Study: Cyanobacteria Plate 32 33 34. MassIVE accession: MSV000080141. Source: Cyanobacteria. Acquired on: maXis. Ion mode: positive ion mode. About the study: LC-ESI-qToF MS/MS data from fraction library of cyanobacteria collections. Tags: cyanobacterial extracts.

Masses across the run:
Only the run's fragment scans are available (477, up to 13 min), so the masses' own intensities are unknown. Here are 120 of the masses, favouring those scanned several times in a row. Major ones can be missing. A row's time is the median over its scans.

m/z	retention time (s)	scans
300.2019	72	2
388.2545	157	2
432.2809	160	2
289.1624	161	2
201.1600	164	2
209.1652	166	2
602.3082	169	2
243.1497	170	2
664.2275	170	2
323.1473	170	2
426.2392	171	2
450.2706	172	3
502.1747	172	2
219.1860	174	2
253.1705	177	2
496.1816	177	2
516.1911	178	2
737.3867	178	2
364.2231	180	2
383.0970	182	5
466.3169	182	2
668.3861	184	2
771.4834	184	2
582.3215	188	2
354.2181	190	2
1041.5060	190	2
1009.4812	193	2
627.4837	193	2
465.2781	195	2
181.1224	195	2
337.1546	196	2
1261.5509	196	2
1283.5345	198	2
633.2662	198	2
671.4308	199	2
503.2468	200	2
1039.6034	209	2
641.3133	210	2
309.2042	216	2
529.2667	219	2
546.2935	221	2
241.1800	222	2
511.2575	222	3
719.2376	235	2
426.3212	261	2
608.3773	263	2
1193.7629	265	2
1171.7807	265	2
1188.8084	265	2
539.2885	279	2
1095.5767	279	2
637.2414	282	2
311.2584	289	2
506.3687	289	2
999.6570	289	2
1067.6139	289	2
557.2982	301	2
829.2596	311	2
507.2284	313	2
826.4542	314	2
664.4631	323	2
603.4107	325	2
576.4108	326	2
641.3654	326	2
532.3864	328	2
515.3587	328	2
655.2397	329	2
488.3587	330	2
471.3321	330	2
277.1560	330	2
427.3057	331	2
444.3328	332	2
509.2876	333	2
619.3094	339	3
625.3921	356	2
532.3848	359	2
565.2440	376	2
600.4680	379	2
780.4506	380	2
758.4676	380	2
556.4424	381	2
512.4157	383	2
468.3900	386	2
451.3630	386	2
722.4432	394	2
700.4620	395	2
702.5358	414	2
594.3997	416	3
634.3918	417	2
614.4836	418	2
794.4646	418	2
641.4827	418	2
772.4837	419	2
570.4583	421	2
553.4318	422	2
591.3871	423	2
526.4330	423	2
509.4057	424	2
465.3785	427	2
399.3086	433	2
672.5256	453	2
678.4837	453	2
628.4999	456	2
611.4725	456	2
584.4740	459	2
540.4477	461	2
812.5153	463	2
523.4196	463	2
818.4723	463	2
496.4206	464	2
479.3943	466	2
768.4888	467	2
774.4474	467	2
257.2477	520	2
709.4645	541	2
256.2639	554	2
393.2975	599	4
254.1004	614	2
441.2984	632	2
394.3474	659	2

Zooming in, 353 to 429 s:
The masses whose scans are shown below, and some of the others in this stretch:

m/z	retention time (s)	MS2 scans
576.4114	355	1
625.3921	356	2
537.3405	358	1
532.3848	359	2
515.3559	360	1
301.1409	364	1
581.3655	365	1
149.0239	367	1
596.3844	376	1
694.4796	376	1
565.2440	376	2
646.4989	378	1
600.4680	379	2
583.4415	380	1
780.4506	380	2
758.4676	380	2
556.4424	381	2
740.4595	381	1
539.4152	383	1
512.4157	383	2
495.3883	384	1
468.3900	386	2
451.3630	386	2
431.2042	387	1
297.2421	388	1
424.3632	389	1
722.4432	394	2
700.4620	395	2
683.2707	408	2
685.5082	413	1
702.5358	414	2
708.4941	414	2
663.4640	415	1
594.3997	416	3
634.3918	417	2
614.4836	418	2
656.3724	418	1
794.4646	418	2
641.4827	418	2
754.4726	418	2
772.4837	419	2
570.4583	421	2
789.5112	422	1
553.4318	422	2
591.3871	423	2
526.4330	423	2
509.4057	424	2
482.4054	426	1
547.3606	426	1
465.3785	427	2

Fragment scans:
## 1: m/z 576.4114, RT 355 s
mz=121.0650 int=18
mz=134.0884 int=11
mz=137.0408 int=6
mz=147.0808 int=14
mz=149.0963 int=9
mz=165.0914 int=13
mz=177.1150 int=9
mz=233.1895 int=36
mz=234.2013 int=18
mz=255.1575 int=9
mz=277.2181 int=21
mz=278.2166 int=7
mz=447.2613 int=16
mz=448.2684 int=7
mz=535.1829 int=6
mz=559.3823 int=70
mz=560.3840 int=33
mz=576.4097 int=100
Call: [M+NH4]+ of C30H54O9, probably Anapoe-X-114, CC(C)(C)CC(C)(C)c1ccc(OCCOCCOCCOCCOCCOCCOCCOCCO)cc1. (p = 0.71). Class: Benzene and substituted derivatives.
Possible structures for C30H54O9 [M+NH4]+ (probability):
Anapoe-X-114, CC(C)(C)CC(C)(C)c1ccc(OCCOCCOCCOCCOCCOCCOCCOCCO)cc1 (0.71)
CCCCCCCCc1ccc(OCCOCCOCCOCCOCCOCCOCCOCCO)cc1 (0.04)
other (0.25)
Peaks:
121.0650 C8H9O+
147.0808 C10H11O+
149.0963 C10H13O+
165.0914 C10H13O2+
177.1150 C11H15NO+•
233.1895 C16H25O+ (*CCOc1ccc(C(C)(C)CC(C)(C)C)cc1)
255.1575 C14H23O4+
447.2613 C22H39O9+ (*c1ccc(OCCOCCOCCOCCOCCOCCOCCOCCO)cc1)
559.3823 C30H55O9+ loss of NH3
576.4097 precursor

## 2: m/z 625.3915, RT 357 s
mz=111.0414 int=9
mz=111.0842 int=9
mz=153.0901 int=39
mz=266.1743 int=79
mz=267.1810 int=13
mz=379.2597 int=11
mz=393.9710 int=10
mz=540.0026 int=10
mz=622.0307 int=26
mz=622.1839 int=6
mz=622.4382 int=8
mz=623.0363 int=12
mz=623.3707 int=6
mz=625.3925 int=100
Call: Best ion formula, uncertain: C34H57O10+. The call may need more than this one scan.

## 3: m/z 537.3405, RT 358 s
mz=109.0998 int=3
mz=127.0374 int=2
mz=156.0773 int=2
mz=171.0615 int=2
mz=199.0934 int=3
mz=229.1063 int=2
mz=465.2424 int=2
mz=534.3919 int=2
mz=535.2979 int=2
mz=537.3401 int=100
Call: [M+Na]+ of C28H50O8, probably CC(C)(C)CC(C)(C)c1ccc(OCCOCCOCCOCCOCCOCCOCCO)cc1. (p = 0.70).
Possible structures for C28H50O8 [M+Na]+ (probability):
CC(C)(C)CC(C)(C)c1ccc(OCCOCCOCCOCCOCCOCCOCCO)cc1 (0.70)
other (0.30)
Peaks:
127.0374 C4H8NaO3+
171.0615 C6H12NaO4+
199.0934 C8H16NaO4+
229.1063 C11H17O5+
465.2424 C23H38NaO8+ loss of C5H12
537.3401 precursor

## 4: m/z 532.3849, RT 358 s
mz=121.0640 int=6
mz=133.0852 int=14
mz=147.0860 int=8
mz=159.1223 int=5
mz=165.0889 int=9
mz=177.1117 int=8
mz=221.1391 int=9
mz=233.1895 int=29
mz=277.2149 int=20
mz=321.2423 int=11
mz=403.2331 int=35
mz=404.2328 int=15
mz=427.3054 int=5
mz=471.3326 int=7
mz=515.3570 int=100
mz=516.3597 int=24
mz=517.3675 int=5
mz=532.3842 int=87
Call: Comes out with scan 3, and together they fit one molecule, C28H50O8, as [M+Na]+ there and [M+NH4]+ here. [M+NH4]+ of C28H50O8, probably CC(C)(C)CC(C)(C)c1ccc(OCCOCCOCCOCCOCCOCCOCCO)cc1. (p = 0.75). Class: Benzene and substituted derivatives.
Possible structures for C28H50O8 [M+NH4]+ (probability):
CC(C)(C)CC(C)(C)c1ccc(OCCOCCOCCOCCOCCOCCOCCO)cc1 (0.75)
CCCCCC(C)(C)c1ccc(OCCOCCOCCOCCOCCOCCOCCO)cc1 (0.04)
other (0.21)
Peaks:
121.0640 C8H9O+
233.1895 C16H25O+ (*CCOc1ccc(C(C)(C)CC(C)(C)C)cc1)
277.2149 C18H29O2+ (*CCOCCOc1ccc(C(C)(C)CC(C)(C)C)cc1)
403.2331 C20H35O8+ (*c1ccc(OCCOCCOCCOCCOCCOCCOCCO)cc1)
427.3054 C24H43O6+ (*OCCOCCOCCOCCOCCOc1ccc(C(C)(C)CC(C)(C)C)cc1)
471.3326 C26H47O7+ (*OCCOCCOCCOCCOCCOCCOc1ccc(C(C)(C)CC(C)(C)C)cc1)
515.3570 C28H51O8+ loss of NH3
532.3842 precursor

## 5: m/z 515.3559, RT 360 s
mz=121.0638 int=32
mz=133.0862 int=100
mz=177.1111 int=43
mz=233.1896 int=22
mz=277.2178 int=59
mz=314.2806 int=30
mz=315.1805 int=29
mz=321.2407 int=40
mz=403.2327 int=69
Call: Appears at about the same time as scan 3, and together they fit one molecule, C28H50O8, as [M+Na]+ there and [M+H]+ here. [M+H]+ of C28H50O8; best candidate, uncertain: CC(C)(C)CC(C)(C)c1ccc(OCCOCCOCCOCCOCCOCCOCCO)cc1. (p = 0.59). Class: Benzene and substituted derivatives.
Possible structures for C28H50O8 [M+H]+ (probability):
CC(C)(C)CC(C)(C)c1ccc(OCCOCCOCCOCCOCCOCCOCCO)cc1 (0.59)
other (0.41)
Peaks:
121.0638 C8H9O+
233.1896 C16H25O+
277.2178 C18H29O2+
315.1805 C16H27O6+
321.2407 C20H33O3+
403.2327 C20H35O8+

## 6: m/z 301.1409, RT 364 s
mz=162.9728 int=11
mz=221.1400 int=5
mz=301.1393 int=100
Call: The ion is C16H22NaO4+. A better scan would help confirm this.

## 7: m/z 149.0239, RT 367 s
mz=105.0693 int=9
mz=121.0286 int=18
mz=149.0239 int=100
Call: The ion is C8H5O3+. A better scan would help confirm this. (p = 0.92).
Peaks:
121.0286 C7H5O2+ loss of CO
149.0239 precursor

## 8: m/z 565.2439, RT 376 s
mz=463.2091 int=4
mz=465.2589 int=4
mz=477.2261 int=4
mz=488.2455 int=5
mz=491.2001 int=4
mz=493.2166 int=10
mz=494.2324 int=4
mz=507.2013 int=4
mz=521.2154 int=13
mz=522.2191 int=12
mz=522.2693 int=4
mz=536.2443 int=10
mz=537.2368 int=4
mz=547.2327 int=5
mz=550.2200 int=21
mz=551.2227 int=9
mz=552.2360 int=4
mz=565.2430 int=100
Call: Losses from the precursor: H2O to 547.2327. Ranked ion formulas (unconfirmed): C28H36F3N4O3S+ 0.11. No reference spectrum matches.

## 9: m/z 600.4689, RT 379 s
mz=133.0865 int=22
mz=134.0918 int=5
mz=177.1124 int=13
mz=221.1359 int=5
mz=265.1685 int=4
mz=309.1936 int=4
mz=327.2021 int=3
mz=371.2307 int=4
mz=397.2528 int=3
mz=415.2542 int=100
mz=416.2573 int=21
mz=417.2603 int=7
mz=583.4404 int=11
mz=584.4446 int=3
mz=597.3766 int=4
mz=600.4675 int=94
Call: Likely Polidocanol, CCCCCCCCCCCCOCCOCCOCCOCCOCCOCCOCCOCCOCCO or a close isomer (C30H62O10, [M+NH4]+). (p = 0.82). Class: Organooxygen compounds.
Peaks:
133.0865 C6H13O3+
177.1124 C8H17O4+
415.2542 C18H39O10+
583.4404 C30H63O10+ loss of NH3
600.4675 precursor

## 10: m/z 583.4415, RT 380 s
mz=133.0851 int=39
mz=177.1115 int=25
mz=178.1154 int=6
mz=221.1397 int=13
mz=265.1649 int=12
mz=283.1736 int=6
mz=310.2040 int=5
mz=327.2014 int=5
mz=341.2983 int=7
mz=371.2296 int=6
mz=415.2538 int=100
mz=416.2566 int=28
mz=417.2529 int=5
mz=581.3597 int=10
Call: Comes out with scan 9, and together they fit one molecule, C30H62O10, as [M+NH4]+ there and [M+H]+ here. So this ion is probably C30H63O10+.
Peaks:
133.0851 C6H13O3+
177.1115 C8H17O4+
221.1397 C10H21O5+
265.1649 C12H25O6+
283.1736 C12H27O7+
327.2014 C14H31O8+
371.2296 C16H35O9+
415.2538 C18H39O10+

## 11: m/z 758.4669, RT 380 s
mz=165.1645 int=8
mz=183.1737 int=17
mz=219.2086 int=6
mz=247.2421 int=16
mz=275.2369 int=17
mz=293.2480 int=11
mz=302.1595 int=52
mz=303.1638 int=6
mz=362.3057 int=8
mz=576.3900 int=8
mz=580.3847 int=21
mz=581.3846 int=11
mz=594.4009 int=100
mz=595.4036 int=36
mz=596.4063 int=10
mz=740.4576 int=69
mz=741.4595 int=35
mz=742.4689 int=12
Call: Best ion formula, uncertain: C39H68NO13+. Another ion of the same compound would help confirm this. (p = 0.56).
Peaks:
165.1645 C12H21+
183.1737 C12H23O+
247.2421 C18H31+
275.2369 C19H31O+
293.2480 C19H33O2+
302.1595 C14H24NO6+
362.3057 C23H40NO2+
576.3900 C33H54NO7+
580.3847 C32H54NO8+
581.3846 C36H53O6+
594.4009 C33H56NO8+
740.4576 C39H66NO12+ loss of H2O

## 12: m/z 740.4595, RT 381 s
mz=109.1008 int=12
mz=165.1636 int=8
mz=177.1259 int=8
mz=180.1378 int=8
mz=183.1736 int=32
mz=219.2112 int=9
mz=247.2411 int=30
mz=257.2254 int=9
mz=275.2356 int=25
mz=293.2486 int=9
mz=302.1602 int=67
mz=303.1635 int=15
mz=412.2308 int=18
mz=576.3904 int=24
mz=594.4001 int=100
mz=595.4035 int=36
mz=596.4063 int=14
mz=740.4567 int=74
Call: Losses from the precursor: C6H10O4 to 594.4001. Low-mass fragments fit 165.1636 C12H21+, 109.1008 C8H13+. Ranked ion formulas (unconfirmed): C39H66NO12+ 0.33. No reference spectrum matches.

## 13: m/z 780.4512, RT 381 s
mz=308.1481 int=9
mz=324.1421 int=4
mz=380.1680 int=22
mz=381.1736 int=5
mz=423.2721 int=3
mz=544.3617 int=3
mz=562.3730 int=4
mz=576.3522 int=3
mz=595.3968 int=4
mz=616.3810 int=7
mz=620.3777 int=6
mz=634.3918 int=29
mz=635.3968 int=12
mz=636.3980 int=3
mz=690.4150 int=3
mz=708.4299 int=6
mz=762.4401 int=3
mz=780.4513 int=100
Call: Best ion formula, uncertain: C39H67NNaO13+. A better scan would help confirm this. (p = 0.81).
Possible structures for C39H67NO13 [M+Na]+ (probability):
CCCNC(=O)OCC1(O)OC(C2CC(C)C(C3(CO)CCC(C4(C)CCC5(CC(O)C(C)C(C(C)C(OC)C(C)C(=O)O)O5)O4)O3)O2)C(C)CC1C (0.06)
CCC1CC(C)C(=O)C=CC(CO)=CC(COC2OC(C)C(O)C(OC)C2OC)C(CC)OC(=O)CC(O)C(C)C1OC1OC(C)CC(N(C)C)C1O (0.04)
other (0.90)
Peaks:
616.3810 C33H55NNaO8+
634.3918 C33H57NNaO9+
762.4401 C39H65NNaO12+ loss of H2O
780.4513 precursor

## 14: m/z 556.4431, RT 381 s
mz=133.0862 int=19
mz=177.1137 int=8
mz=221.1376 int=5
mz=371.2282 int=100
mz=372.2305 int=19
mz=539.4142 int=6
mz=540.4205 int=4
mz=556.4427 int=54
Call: [M+NH4]+ of C28H58O9; a weak lead is Octaethylene glycol monododecyl ether, CCCCCCCCCCCCOCCOCCOCCOCCOCCOCCOCCOCCO or something close to it. (p = 0.69). Class: Organooxygen compounds.
Peaks:
133.0862 C6H13O3+
221.1376 C10H21O5+
371.2282 C16H35O9+
539.4142 C28H59O9+ loss of NH3
556.4427 precursor

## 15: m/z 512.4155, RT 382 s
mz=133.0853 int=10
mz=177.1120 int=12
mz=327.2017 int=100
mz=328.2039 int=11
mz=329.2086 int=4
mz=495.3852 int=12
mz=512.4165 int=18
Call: C26H58NO8+; most likely C26H54O8 as [M+NH4]+. No structure assigned. (p = 0.95). Class: Organooxygen compounds.
Possible structures for C26H54O8 [M+NH4]+ (probability):
Dodecylheptaglycol, CCCCCCCCCCCCOCCOCCOCCOCCOCCOCCOCCO (0.18)
CCCCCCCCCCC(C)OCCOCCOCCOCCOCCOCCOCCO (in silico) (0.07)
CCCCCCCC(CCCC)OCCOCCOCCOCCOCCOCCOCCO (0.06)
other (0.69)
Peaks:
133.0853 C6H13O3+
177.1120 C8H17O4+
327.2017 C14H31O8+
512.4165 precursor

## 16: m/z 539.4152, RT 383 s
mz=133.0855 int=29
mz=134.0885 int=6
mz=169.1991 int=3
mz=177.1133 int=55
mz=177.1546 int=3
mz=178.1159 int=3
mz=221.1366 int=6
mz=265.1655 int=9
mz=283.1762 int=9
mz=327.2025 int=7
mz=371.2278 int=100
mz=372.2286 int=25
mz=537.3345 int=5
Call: Comes out with scan 14, and the two masses fit one molecule, C28H58O9, as [M+NH4]+ there and [M+H]+ here. So this ion is probably C28H59O9+.
Possible structures for C28H58O9 [M+H]+ (probability):
Octaethylene glycol monododecyl ether, CCCCCCCCCCCCOCCOCCOCCOCCOCCOCCOCCOCCO (0.46)
other (0.54)
Peaks:
133.0855 C6H13O3+
265.1655 C12H25O6+
283.1762 C12H27O7+
327.2025 C14H31O8+
371.2278 C16H35O9+

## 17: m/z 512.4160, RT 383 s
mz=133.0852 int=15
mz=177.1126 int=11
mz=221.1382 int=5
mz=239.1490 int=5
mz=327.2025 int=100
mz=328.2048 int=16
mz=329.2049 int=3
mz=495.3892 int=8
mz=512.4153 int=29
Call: C26H58NO8+; most likely C26H54O8 as [M+NH4]+. No structure assigned. (p = 0.95). Class: Organooxygen compounds.
Possible structures for C26H54O8 [M+NH4]+ (probability):
Dodecylheptaglycol, CCCCCCCCCCCCOCCOCCOCCOCCOCCOCCOCCO (0.18)
CCCCCCCCCCC(C)OCCOCCOCCOCCOCCOCCOCCO (in silico) (0.07)
CCCCCCCC(CCCC)OCCOCCOCCOCCOCCOCCOCCO (0.06)
other (0.69)
Peaks:
133.0852 C6H13O3+
177.1126 C8H17O4+
221.1382 C10H21O5+
239.1490 C10H23O6+
327.2025 C14H31O8+
495.3892 C26H55O8+ loss of NH3
512.4153 precursor

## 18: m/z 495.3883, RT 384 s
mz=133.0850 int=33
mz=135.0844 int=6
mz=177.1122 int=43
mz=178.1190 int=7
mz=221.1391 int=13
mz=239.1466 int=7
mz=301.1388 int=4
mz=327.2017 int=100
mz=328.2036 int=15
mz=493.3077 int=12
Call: Appears at about the same time as scan 15, and the two masses fit one molecule, C26H54O8, as [M+NH4]+ there and [M+H]+ here. The ion is then C26H55O8+.
Possible structures for C26H54O8 [M+H]+ (probability):
Dodecylheptaglycol, CCCCCCCCCCCCOCCOCCOCCOCCOCCOCCOCCO (0.46)
CCCCCCCC(CCCC)OCCOCCOCCOCCOCCOCCOCCO (0.03)
other (0.51)
Peaks:
133.0850 C6H13O3+
177.1122 C8H17O4+
221.1391 C10H21O5+
327.2017 C14H31O8+

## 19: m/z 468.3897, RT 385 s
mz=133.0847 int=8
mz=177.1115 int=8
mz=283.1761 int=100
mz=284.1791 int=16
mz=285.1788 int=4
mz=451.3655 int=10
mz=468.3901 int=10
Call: C24H54NO7+; most likely C24H50O7 as [M+NH4]+. No structure assigned. (p = 0.95). Class: Organooxygen compounds.
Possible structures for C24H50O7 [M+NH4]+ (probability):
Hexaethylene glycol monododecyl ether, CCCCCCCCCCCCOCCOCCOCCOCCOCCOCCO (0.45)
CCCCCCCCCCC(C)OCCOCCOCCOCCOCCOCCO (in silico) (0.04)
CCCCCCCC(CCCC)OCCOCCOCCOCCOCCOCCO (0.03)
other (0.48)
Peaks:
283.1761 C12H27O7+
451.3655 C24H51O7+ loss of NH3
468.3901 precursor

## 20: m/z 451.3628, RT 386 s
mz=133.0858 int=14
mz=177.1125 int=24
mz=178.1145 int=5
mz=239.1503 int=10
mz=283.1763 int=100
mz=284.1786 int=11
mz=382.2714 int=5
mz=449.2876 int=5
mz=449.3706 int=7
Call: Comes out with scan 19, and the two masses fit one molecule, C24H50O7, as [M+NH4]+ there and [M+H]+ here. That would make the ion C24H51O7+.
Peaks:
239.1503 C10H23O6+
283.1763 C12H27O7+

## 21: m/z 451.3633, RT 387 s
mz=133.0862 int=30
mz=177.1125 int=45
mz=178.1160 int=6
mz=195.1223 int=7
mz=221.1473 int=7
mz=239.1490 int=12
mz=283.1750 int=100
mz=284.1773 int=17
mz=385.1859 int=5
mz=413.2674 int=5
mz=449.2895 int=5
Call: Appears at about the same time as scan 19, and together they fit one molecule, C24H50O7, as [M+NH4]+ there and [M+H]+ here. The ion is then C24H51O7+.
Peaks:
195.1223 C8H19O5+
239.1490 C10H23O6+
283.1750 C12H27O7+

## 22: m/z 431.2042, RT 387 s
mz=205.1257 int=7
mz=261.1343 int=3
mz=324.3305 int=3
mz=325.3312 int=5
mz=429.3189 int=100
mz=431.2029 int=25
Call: Best ion formula, uncertain: C22H32NaO7+. A better scan would help confirm this. Some main peaks are unassigned, so the spectrum may be mixed.

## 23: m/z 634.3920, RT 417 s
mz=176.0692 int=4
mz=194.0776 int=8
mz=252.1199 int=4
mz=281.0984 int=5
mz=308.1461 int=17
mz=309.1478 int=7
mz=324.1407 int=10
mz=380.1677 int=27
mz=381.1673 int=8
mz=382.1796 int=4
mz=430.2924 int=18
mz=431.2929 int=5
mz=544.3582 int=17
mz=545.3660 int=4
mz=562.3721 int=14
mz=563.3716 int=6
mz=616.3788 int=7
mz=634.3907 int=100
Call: Precursor ion composition C35H49FN7O3+; no structure assigned.
Peaks:
281.0984 C18H14FO2+
324.1407 C20H19FNO2+
380.1677 C23H23FNO3+
381.1673 C19H21N6O3+
544.3582 C32H43FN7+ loss of C3H6O3
545.3660 C34H46FN4O+ loss of CH3N3O2
562.3721 C33H48N5O3+ loss of C2HFN2
616.3788 C35H47FN7O2+ loss of H2O
634.3907 precursor

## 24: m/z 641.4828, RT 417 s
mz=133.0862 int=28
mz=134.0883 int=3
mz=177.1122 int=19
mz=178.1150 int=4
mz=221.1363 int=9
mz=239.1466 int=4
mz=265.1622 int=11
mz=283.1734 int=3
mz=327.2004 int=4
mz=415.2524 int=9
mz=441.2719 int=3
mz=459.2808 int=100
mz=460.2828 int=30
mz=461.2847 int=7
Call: C33H69O11+; most likely C33H68O11 as [M+H]+. No structure assigned. (p = 0.93). Class: Organooxygen compounds.
Possible structures for C33H68O11 [M+H]+ (probability):
CCCCCCCCCCCC(C)OCCOCCOCCOCCOCCOCCOCCOCCOCCOCCO (0.24)
C13-Alcohol-10-ethoxylate, CCCCCCCCCCCCCOCCOCCOCCOCCOCCOCCOCCOCCOCCOCCO (0.04)
other (0.72)
Peaks:
133.0862 C6H13O3+
177.1122 C8H17O4+
415.2524 C18H39O10+
459.2808 C20H43O11+

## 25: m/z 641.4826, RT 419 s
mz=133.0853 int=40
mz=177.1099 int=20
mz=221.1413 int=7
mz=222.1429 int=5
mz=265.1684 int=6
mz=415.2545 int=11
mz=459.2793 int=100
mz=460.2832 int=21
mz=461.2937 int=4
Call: C33H69O11+; most likely C33H68O11 as [M+H]+. No structure assigned. (p = 0.93). Class: Organooxygen compounds.
Possible structures for C33H68O11 [M+H]+ (probability):
CCCCCCCCCCCC(C)OCCOCCOCCOCCOCCOCCOCCOCCOCCOCCO (0.24)
C13-Alcohol-10-ethoxylate, CCCCCCCCCCCCCOCCOCCOCCOCCOCCOCCOCCOCCOCCOCCO (0.04)
other (0.72)
Peaks:
133.0853 C6H13O3+
415.2545 C18H39O10+
459.2793 C20H43O11+

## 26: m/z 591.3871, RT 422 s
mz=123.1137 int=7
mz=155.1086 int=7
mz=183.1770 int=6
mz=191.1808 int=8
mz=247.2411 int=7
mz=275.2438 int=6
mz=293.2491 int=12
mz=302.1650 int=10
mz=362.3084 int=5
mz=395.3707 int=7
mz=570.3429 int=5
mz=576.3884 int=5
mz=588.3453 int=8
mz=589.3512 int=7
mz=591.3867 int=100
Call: Best ion formula, uncertain: C29H60KO9+. Another ion of the same compound would help confirm this.

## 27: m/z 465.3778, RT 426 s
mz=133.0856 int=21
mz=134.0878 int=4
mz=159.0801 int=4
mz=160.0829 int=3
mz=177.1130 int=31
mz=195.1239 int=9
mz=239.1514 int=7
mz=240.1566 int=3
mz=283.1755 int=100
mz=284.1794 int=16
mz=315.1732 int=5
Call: C25H53O7+; most likely C25H52O7 as [M+H]+. No structure assigned. (p = 0.98). Class: Organooxygen compounds.
Possible structures for C25H52O7 [M+H]+ (probability):
CCCCCCCCCCCCCOCCOCCOCCOCCOCCOCCO (0.08)
CCCCCCCCC(CCCC)OCCOCCOCCOCCOCCOCCO (0.04)
CCCCCCCC(CCCCC)OCCOCCOCCOCCOCCOCCO (0.04)
CCCCCCCCCCCC(C)OCCOCCOCCOCCOCCOCCO (in silico) (0.03)
other (0.81)
Peaks:
195.1239 C8H19O5+
283.1755 C12H27O7+

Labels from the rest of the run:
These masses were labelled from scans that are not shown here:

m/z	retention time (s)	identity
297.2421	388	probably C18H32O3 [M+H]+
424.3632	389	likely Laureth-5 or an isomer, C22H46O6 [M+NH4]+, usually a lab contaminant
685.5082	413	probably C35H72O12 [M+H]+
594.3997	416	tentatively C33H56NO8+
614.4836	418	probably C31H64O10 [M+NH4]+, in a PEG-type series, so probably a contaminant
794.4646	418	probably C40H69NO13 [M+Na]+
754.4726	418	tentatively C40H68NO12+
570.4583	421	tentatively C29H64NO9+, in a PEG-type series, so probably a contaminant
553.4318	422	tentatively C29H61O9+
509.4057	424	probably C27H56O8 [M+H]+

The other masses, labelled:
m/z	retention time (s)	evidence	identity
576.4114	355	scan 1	likely Anapoe-X-114, C30H54O9 [M+NH4]+, usually a lab contaminant
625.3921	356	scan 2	tentatively C34H57O10+
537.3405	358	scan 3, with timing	probably [M+Na]+ of the molecule that gives 532.3848 (C28H50O8), usually a lab contaminant
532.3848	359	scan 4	likely CC(C)(C)CC(C)(C)c1ccc(OCCOCCOCCOCCOCCOCCOCCO)cc1, C28H50O8 [M+NH4]+, usually a lab contaminant
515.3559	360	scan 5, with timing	probably [M+H]+ of the molecule that gives 532.3848 (C28H50O8), usually a lab contaminant
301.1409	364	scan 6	probably C16H22NaO4+
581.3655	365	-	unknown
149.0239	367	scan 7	probably C8H5O3+
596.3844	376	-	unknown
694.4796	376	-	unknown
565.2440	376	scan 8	unknown
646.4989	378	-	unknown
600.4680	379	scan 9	likely Polidocanol or an isomer, C30H62O10 [M+NH4]+, usually a lab contaminant
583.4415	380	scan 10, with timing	probably [M+H]+ of the molecule that gives 600.4680 (likely Polidocanol or an isomer), usually a lab contaminant
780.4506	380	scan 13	tentatively C39H67NNaO13+
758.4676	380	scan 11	tentatively C39H68NO13+
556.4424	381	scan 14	tentatively Octaethylene glycol monododecyl ether or an isomer, C28H58O9 [M+NH4]+, usually a lab contaminant
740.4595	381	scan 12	unknown
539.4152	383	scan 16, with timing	probably [M+H]+ of the molecule that gives 556.4424 (tentatively Octaethylene glycol monododecyl ether or an isomer), usually a lab contaminant
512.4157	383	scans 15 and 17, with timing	probably [M+NH4]+ of the molecule that gives 495.3883 (C26H54O8)
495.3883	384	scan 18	probably C26H54O8 [M+H]+
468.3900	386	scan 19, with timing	probably [M+NH4]+ of the molecule that gives 451.3630 (C24H50O7)
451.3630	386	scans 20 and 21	probably C24H50O7 [M+H]+
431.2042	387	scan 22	tentatively C22H32NaO7+ (the spectrum may be mixed)
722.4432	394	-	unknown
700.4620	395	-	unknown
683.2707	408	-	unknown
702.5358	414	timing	probably [M+NH4]+ of the molecule that gives 685.5082 (C35H72O12)
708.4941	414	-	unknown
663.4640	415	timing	probably [M+Na]+ of the molecule that gives 641.4827 (C33H68O11)
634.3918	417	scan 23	C35H49FN7O3+
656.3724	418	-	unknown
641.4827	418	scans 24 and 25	probably C33H68O11 [M+H]+
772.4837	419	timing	probably [M+H]+ of the molecule that gives 794.4646 (C40H69NO13)
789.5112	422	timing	probably [M+NH4]+ of the molecule that gives 794.4646 (C40H69NO13)
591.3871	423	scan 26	tentatively C29H60KO9+
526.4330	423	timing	probably [M+NH4]+ of the molecule that gives 509.4057 (C27H56O8)
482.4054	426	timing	probably [M+NH4]+ of the molecule that gives 465.3785 (C25H52O7)
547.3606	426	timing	probably [M+K]+ of the molecule that gives 509.4057 (C27H56O8)
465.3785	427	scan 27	probably C25H52O7 [M+H]+

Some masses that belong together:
- At 359 s, 3 masses probably come from one molecule, likely CC(C)(C)CC(C)(C)c1ccc(OCCOCCOCCOCCOCCOCCOCCO)cc1 (C28H50O8), usually a lab contaminant: 532.3848 [M+NH4]+, 515.3559 [M+H]+ and 537.3405 [M+Na]+.
- At 379 s, 2 masses probably come from one molecule, likely Polidocanol or an isomer (C30H62O10), usually a lab contaminant: 600.4680 [M+NH4]+ and 583.4415 [M+H]+.
- At 381 s, 2 masses probably come from one molecule, tentatively Octaethylene glycol monododecyl ether or an isomer (C28H58O9), usually a lab contaminant: 556.4424 [M+NH4]+ and 539.4152 [M+H]+.
- At 384 s, 2 masses probably come from one molecule, C26H54O8: 495.3883 [M+H]+ and 512.4157 [M+NH4]+.
- At 386 s, 2 masses probably come from one molecule, C24H50O7: 451.3630 [M+H]+ and 468.3900 [M+NH4]+.
- At 413 s, 2 masses probably come from one molecule, C35H72O12: 685.5082 [M+H]+ and 702.5358 [M+NH4]+.
- At 418 s, 3 masses probably come from one molecule, C40H69NO13: 794.4646 [M+Na]+, 772.4837 [M+H]+ and 789.5112 [M+NH4]+.
- At 418 s, 2 masses probably come from one molecule, C33H68O11: 641.4827 [M+H]+ and 663.4640 [M+Na]+.
- At 424 s, 3 masses probably come from one molecule, C27H56O8: 509.4057 [M+H]+, 526.4330 [M+NH4]+ and 547.3606 [M+K]+.
- At 427 s, 2 masses probably come from one molecule, C25H52O7: 465.3785 [M+H]+ and 482.4054 [M+NH4]+.